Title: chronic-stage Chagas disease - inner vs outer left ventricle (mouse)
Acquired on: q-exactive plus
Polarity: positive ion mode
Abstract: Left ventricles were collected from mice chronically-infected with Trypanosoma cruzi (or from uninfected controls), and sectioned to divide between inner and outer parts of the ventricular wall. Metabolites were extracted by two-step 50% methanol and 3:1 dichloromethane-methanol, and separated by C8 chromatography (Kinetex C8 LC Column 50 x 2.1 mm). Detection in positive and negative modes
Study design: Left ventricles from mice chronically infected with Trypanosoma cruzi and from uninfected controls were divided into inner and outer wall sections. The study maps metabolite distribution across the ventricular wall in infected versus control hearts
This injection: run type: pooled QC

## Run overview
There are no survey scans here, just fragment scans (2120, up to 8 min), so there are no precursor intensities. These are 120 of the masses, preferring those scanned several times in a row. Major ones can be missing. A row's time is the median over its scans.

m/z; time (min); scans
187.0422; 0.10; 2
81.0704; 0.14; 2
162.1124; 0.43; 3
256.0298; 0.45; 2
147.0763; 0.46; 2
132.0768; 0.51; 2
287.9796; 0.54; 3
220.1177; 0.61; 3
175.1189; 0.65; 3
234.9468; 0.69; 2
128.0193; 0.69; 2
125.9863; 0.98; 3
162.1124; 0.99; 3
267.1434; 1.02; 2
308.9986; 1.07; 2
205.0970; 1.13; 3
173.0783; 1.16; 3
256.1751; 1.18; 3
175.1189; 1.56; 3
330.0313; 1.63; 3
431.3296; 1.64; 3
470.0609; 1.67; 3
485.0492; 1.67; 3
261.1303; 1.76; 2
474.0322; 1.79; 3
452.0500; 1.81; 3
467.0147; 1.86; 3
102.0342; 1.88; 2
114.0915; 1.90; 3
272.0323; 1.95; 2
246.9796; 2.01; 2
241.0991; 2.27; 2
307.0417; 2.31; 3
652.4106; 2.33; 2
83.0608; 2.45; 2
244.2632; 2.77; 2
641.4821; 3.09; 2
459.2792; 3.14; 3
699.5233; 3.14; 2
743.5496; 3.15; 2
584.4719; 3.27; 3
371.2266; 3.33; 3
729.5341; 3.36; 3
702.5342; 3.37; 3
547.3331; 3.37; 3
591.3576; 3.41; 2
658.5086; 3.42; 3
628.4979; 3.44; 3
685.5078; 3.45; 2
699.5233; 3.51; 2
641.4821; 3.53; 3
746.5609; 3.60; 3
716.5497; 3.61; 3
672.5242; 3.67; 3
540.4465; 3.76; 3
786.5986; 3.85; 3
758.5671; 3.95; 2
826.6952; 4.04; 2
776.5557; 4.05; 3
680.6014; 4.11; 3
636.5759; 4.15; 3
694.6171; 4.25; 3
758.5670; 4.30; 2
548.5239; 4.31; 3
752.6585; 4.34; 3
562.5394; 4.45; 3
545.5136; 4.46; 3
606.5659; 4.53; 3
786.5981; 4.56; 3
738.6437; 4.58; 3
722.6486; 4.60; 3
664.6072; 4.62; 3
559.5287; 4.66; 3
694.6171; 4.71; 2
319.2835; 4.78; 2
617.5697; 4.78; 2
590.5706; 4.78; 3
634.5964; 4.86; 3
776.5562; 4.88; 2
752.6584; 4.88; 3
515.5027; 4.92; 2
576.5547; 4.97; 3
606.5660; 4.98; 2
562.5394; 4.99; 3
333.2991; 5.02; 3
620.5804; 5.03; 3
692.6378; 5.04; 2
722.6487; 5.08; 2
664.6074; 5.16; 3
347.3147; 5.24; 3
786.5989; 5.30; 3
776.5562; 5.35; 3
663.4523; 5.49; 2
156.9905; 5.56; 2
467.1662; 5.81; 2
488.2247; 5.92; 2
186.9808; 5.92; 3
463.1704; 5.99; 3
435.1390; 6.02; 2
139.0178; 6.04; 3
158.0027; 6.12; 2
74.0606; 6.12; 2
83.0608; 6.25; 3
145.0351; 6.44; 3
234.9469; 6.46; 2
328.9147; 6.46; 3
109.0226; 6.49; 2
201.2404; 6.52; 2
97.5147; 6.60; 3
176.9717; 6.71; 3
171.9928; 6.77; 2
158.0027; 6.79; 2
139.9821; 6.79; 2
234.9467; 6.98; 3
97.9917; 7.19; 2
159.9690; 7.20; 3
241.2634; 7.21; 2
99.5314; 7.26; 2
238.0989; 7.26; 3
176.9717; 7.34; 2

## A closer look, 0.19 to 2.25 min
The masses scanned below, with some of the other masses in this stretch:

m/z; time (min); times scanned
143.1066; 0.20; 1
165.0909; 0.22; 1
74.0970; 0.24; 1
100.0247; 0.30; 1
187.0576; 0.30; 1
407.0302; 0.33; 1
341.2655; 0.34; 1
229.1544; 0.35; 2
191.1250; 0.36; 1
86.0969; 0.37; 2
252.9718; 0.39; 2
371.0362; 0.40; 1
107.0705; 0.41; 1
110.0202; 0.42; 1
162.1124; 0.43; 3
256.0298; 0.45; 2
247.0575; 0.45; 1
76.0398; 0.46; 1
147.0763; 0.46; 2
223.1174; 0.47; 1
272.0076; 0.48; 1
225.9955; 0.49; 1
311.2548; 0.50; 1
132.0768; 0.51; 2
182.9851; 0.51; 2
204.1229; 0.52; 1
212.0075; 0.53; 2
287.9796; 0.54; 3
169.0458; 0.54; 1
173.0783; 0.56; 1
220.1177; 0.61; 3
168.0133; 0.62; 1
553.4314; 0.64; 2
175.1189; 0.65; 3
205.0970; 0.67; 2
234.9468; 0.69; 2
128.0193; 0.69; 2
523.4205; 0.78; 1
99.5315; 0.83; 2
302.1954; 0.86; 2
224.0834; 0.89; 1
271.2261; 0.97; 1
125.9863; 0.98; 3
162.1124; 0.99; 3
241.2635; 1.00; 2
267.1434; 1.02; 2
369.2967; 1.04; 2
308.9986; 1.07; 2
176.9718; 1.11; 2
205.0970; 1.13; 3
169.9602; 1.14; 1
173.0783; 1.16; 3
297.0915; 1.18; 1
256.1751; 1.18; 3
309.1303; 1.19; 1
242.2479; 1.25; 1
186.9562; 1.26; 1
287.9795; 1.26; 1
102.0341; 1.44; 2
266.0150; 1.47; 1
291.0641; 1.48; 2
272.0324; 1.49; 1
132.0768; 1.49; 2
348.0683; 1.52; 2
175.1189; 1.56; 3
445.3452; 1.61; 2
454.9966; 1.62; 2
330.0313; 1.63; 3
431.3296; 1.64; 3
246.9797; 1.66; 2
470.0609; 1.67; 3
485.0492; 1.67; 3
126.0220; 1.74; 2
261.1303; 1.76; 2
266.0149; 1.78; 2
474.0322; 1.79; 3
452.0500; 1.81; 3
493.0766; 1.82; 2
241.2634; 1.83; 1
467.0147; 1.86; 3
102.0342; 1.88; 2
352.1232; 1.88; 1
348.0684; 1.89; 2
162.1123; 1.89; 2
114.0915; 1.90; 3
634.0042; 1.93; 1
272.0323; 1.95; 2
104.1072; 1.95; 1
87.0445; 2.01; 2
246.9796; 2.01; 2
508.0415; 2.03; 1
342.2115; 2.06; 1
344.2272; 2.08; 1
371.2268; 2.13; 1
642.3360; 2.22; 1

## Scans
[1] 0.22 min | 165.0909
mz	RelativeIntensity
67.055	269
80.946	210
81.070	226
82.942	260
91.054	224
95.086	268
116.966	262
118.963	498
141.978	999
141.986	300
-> Ion formula C10H13O2+; adduct and structure open. Some main peaks are unassigned, so the spectrum may be mixed.

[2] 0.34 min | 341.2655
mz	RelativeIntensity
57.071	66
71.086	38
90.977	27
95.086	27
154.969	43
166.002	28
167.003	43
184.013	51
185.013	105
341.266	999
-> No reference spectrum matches. Formula: undetermined. Low-mass fragments fit 95.086 C7H11+, 71.086 C5H11+, 57.071 C4H9+.

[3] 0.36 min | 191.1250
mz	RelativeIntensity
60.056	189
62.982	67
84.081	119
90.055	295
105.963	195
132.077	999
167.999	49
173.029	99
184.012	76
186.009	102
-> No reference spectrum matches. Formula: undetermined.

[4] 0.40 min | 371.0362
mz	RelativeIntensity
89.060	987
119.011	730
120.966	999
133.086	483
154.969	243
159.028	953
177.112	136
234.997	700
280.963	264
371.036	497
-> Ion formula C10H13N4NaO8P+; adduct and structure open. Estimated probability 1.00.

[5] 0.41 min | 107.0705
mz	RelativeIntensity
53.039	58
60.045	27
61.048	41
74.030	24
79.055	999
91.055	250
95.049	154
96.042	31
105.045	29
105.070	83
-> Ion formula probably C4H11O3+. The call may need more than this one scan. Some main peaks are unassigned, so the spectrum may be mixed.

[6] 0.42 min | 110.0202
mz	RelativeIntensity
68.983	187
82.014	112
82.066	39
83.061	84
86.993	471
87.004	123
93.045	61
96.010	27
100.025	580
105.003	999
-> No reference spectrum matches. Formula: undetermined.

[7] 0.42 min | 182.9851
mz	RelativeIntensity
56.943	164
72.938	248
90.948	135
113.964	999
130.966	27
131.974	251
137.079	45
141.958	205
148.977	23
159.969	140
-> Likely inorganic or metal-containing ion. Estimated probability 0.80.

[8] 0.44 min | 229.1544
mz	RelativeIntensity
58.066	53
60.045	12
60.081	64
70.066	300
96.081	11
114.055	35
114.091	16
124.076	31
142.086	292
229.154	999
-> Likely Tmap, CC(C(=O)N1CCCC1C(=O)[O-])[N+](C)(C)C (C11H21N2O3, [M]+). Estimated probability 0.70. Class: Carboxylic acids and derivatives.
Chance of each structure for C11H20N2O3 [M]+: 0.70 Tmap, CC(C(=O)N1CCCC1C(=O)[O-])[N+](C)(C)C; 0.30 none of these

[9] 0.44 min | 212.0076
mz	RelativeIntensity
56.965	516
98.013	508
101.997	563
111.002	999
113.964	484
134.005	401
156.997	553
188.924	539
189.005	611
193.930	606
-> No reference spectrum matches. Formula: undetermined.

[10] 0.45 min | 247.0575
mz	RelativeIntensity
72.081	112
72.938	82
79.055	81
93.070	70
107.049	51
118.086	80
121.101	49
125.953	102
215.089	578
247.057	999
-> Ion formula probably C6H16O8P+. The call may need more than this one scan.

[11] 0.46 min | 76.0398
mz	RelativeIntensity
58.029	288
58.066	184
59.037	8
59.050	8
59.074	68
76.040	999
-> Ion formula probably C2H6NO2+. Estimated probability 0.83.
Chance of each structure for C2H5NO2 [M+H]+: 0.18 Glycine, NCC(=O)O; 0.10 2-hydroxyacetamide, NC(=O)CO; 0.05 2-aminooxiran-2-ol, NC1(O)CO1; 0.04 3-aminooxiran-2-ol, NC1OC1O; 0.04 Acetohydroxamic acid, CC(=O)NO; 0.59 none of these

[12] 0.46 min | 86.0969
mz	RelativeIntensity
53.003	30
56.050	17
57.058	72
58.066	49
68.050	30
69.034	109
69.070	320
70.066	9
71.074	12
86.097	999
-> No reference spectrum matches. Formula: undetermined. Losses from the precursor: NH3 to 69.070, C2H4 to 58.066. Low-mass fragments fit 69.070 C5H9+, 58.066 C3H8N+, 56.050 C3H6N+.

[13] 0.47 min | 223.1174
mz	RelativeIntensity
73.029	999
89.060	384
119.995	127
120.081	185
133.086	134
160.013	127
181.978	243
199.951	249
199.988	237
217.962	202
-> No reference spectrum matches. Tentative formulas, best first: C9H19O6+, score 0.29. Low-mass fragments fit 120.081 C8H10N+, 89.060 C4H9O2+, 73.029 C3H5O2+. Commonly read as 120.081 (phenylalanine immonium), 89.060 (polyethylene glycol unit), though other structures fit.

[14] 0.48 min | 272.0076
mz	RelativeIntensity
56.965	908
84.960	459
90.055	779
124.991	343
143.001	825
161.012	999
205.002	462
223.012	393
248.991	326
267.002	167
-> Likely calcium adduct ion: CaC8H10NO7+. Estimated probability 0.64.

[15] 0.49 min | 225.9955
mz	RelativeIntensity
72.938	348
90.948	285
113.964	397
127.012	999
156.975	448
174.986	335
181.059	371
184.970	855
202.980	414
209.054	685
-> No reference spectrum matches. Formula: undetermined.

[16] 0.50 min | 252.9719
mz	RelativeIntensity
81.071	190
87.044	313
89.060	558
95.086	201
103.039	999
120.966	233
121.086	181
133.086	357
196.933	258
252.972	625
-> Ion formula C4H7NaO9P+; adduct and structure open. A better scan would help confirm this.

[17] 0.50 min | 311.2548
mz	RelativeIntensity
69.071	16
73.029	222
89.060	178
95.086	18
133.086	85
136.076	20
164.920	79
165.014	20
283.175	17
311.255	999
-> Ion formula probably C17H36NaO3+. Estimated probability 0.58.

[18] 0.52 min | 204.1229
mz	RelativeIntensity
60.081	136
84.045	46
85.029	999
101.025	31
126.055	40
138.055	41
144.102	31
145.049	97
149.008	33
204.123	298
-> Tentatively Acetylcarnitine, CC(=O)OC(CC(=O)O)C[N+](C)(C)C or a related isomer (C9H18NO4, [M]+). Estimated probability 0.56.

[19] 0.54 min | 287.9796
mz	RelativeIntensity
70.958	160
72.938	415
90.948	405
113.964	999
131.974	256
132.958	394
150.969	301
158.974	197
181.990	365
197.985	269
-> Likely inorganic or metal-containing ion. Estimated probability 0.80.

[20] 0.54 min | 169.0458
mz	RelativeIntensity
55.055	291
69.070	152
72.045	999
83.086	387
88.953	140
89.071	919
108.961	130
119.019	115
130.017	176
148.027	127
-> Likely magnesium adduct ion: MgC5H9N2O3+. A better scan would help confirm this. Estimated probability 0.83.

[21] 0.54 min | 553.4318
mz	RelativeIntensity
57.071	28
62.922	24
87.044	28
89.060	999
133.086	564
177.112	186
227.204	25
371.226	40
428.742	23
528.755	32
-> Likely formula C29H60O9 ([M+H]+, ion C29H61O9+). Estimated probability 0.82.
Chance of each structure for C29H60O9 [M+H]+: 0.14 CCCCCCCCCCCC(C)OCCOCCOCCOCCOCCOCCOCCOCCO; 0.11 CCCCCCCCCCCCCOCCOCCOCCOCCOCCOCCOCCOCCO; 0.75 none of these

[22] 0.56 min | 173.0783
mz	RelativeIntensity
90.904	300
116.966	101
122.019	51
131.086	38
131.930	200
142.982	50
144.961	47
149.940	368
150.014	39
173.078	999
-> Likely inorganic or metal-containing ion. A better scan would help confirm this. Estimated probability 0.78.

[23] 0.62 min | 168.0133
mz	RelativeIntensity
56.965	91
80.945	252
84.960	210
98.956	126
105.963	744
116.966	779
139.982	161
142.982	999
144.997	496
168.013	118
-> Likely inorganic or metal-containing ion. Estimated probability 0.80.

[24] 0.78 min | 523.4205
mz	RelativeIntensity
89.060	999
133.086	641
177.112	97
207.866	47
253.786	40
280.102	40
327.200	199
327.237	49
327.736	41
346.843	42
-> Likely formula C28H58O8 ([M+H]+, ion C28H59O8+). A better scan would help confirm this. Estimated probability 0.89.
Chance of each structure for C28H58O8 [M+H]+: 0.32 CCCCCCCCCCCCCCOCCOCCOCCOCCOCCOCCOCCO; 0.03 CCCCCCCCCCCCC(C)OCCOCCOCCOCCOCCOCCOCCO (in silico); 0.65 none of these

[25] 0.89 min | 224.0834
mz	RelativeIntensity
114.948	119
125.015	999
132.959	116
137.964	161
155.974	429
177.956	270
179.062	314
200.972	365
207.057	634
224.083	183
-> Ion formula probably C12H15ClNO+. The call may need more than this one scan. Estimated probability 0.79.

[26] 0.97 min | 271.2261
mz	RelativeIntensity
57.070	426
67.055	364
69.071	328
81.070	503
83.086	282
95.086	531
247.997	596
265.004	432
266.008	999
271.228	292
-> Ion formula probably C16H31O3+. Estimated probability 0.89.

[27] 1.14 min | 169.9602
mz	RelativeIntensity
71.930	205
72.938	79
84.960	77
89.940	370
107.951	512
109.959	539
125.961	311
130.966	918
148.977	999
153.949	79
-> Likely inorganic or metal-containing ion. Estimated probability 0.80.

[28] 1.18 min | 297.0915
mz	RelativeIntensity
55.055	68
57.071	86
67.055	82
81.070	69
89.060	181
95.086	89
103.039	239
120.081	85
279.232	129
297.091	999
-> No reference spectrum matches. Formula: undetermined. Low-mass fragments fit 120.081 C8H10N+, 103.039 C4H7O3+, 95.086 C7H11+, 89.060 C4H9O2+, 57.071 C4H9+. Commonly read as 120.081 (phenylalanine immonium), 89.060 (polyethylene glycol unit), though other structures fit.

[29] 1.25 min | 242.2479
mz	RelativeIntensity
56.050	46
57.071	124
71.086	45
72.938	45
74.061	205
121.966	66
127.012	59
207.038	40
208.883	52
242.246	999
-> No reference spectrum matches. Formula: undetermined. Low-mass fragments fit 74.061 C3H8NO+, 71.086 C5H11+, 57.071 C4H9+, 56.050 C3H6N+.

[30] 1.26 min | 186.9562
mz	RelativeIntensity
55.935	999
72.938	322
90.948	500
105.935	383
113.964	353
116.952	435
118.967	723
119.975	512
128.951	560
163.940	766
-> Likely inorganic or metal-containing ion. Estimated probability 0.80.

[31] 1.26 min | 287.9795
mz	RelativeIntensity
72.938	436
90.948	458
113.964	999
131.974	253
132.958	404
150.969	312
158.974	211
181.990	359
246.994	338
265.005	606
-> Likely inorganic or metal-containing ion. Estimated probability 0.80.

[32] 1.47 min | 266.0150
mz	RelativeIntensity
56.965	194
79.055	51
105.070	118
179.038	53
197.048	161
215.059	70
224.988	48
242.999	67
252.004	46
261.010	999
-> Likely calcium adduct ion: CaC10H12NO3S+. Estimated probability 0.59.

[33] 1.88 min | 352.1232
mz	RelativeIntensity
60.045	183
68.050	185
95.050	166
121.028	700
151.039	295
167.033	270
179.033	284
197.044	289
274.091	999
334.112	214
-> Likely formula C13H21NO10 ([M+H]+, ion C13H22NO10+). Estimated probability 0.94. Class: Organooxygen compounds.
Chance of each structure for C13H21NO10 [M+H]+: 0.28 N-Acetyl-9-O-acetylneuraminic acid, CC(=O)NC1C(O)CC(O)(C(=O)O)OC1C(O)C(O)COC(C)=O; 0.12 CC(=O)NC1C(OC(C)=O)CC(O)(C(=O)O)OC1C(O)C(O)CO; 0.07 7-O-Acetyl-N-acetylneuraminic acid, CC(=O)NC1C(O)CC(O)(C(=O)O)OC1C(OC(C)=O)C(O)CO; 0.04 CC(=O)NC1C(O)CC(OC(C)=O)(C(=O)O)OC1C(O)C(O)CO; 0.03 CC(=O)N(C(C)=O)C1C(O)CC(O)(C(=O)O)OC1C(O)C(O)CO; 0.46 none of these

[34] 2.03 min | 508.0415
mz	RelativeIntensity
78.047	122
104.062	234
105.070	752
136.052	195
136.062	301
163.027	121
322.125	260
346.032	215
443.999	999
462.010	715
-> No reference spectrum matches. Formula: undetermined. Low-mass fragments fit 105.070 C8H9+.

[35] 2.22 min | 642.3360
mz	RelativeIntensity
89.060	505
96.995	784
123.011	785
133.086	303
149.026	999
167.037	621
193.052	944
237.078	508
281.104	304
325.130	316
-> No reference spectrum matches. Formula: undetermined. Low-mass fragments fit 89.060 C4H9O2+. Commonly read as 89.060 (polyethylene glycol unit), though other structures fit.

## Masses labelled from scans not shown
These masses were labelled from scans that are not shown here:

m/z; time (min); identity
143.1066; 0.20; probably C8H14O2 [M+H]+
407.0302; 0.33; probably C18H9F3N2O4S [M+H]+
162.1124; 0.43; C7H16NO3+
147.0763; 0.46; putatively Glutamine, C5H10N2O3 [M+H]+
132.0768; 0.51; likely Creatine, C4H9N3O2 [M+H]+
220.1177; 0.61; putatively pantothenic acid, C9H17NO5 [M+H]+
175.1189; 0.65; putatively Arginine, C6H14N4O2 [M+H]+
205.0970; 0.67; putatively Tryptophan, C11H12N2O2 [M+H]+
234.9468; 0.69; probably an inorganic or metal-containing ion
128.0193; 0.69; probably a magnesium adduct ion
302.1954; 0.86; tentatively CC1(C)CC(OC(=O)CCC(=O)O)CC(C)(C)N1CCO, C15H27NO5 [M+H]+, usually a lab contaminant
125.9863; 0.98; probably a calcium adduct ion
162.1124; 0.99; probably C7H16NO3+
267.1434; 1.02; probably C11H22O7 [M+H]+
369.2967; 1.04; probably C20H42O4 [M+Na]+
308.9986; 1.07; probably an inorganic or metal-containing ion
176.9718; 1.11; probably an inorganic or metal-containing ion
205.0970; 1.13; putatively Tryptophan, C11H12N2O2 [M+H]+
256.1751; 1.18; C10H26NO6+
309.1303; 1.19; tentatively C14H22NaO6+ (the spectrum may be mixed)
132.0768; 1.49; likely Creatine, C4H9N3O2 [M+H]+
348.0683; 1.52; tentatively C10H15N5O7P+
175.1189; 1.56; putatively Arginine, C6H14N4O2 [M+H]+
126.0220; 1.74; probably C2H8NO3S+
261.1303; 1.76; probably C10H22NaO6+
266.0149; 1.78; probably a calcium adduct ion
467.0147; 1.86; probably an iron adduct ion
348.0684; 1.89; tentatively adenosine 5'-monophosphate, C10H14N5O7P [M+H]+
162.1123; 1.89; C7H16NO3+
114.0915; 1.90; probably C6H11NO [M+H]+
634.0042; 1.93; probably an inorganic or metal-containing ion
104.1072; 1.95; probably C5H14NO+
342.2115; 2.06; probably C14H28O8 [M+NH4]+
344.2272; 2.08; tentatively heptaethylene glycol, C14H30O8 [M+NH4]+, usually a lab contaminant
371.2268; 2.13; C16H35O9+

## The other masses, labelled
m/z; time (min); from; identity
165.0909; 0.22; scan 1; probably C10H13O2+ (the spectrum may be mixed)
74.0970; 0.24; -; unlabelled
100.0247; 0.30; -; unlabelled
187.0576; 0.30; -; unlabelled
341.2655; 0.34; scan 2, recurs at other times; unlabelled (perhaps background, or a peak's tail)
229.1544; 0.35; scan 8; likely Tmap, C11H21N2O3 [M]+
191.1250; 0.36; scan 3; unlabelled
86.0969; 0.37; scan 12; unlabelled
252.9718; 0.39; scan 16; probably C4H7NaO9P+
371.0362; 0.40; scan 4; C10H13N4NaO8P+
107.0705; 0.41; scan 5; tentatively C4H11O3+ (the spectrum may be mixed)
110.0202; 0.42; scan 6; unlabelled
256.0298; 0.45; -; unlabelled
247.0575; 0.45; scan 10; tentatively C6H16O8P+
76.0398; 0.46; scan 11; tentatively C2H6NO2+
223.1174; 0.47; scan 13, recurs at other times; unlabelled (perhaps background, or a peak's tail)
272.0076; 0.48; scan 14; probably a calcium adduct ion
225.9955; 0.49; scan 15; unlabelled
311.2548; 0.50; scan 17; tentatively C17H36NaO3+
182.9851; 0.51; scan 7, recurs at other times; probably an inorganic or metal-containing ion (perhaps background, or a peak's tail)
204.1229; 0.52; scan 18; tentatively Acetylcarnitine or an isomer, C9H18NO4 [M]+
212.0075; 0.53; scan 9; unlabelled
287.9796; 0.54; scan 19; probably an inorganic or metal-containing ion
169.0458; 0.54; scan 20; probably a magnesium adduct ion
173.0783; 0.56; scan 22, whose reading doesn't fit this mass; unlabelled
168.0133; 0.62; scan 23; probably an inorganic or metal-containing ion
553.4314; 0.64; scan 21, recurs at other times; probably C29H60O9 [M+H]+ (perhaps background, or a peak's tail)
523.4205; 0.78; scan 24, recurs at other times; probably C28H58O8 [M+H]+ (perhaps background, or a peak's tail)
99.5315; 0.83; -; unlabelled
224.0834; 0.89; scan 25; tentatively C12H15ClNO+
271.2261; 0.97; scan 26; tentatively C16H31O3+
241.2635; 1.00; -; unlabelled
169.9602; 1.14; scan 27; probably an inorganic or metal-containing ion
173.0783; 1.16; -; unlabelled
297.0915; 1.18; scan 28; unlabelled
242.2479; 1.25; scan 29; unlabelled
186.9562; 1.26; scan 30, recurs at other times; probably an inorganic or metal-containing ion (perhaps background, or a peak's tail)
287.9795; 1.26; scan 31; probably an inorganic or metal-containing ion
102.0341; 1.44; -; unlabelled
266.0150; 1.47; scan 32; probably a calcium adduct ion
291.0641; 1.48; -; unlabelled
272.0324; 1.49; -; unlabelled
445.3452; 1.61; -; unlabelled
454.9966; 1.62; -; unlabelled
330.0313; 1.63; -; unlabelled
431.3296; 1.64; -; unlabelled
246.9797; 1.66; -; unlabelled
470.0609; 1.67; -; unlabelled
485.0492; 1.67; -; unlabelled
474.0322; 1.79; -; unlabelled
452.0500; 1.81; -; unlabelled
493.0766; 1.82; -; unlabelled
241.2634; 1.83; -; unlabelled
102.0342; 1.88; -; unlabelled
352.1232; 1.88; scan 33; probably C13H21NO10 [M+H]+
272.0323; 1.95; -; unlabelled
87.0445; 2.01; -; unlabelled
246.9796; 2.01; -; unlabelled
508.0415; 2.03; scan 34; unlabelled
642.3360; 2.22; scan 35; unlabelled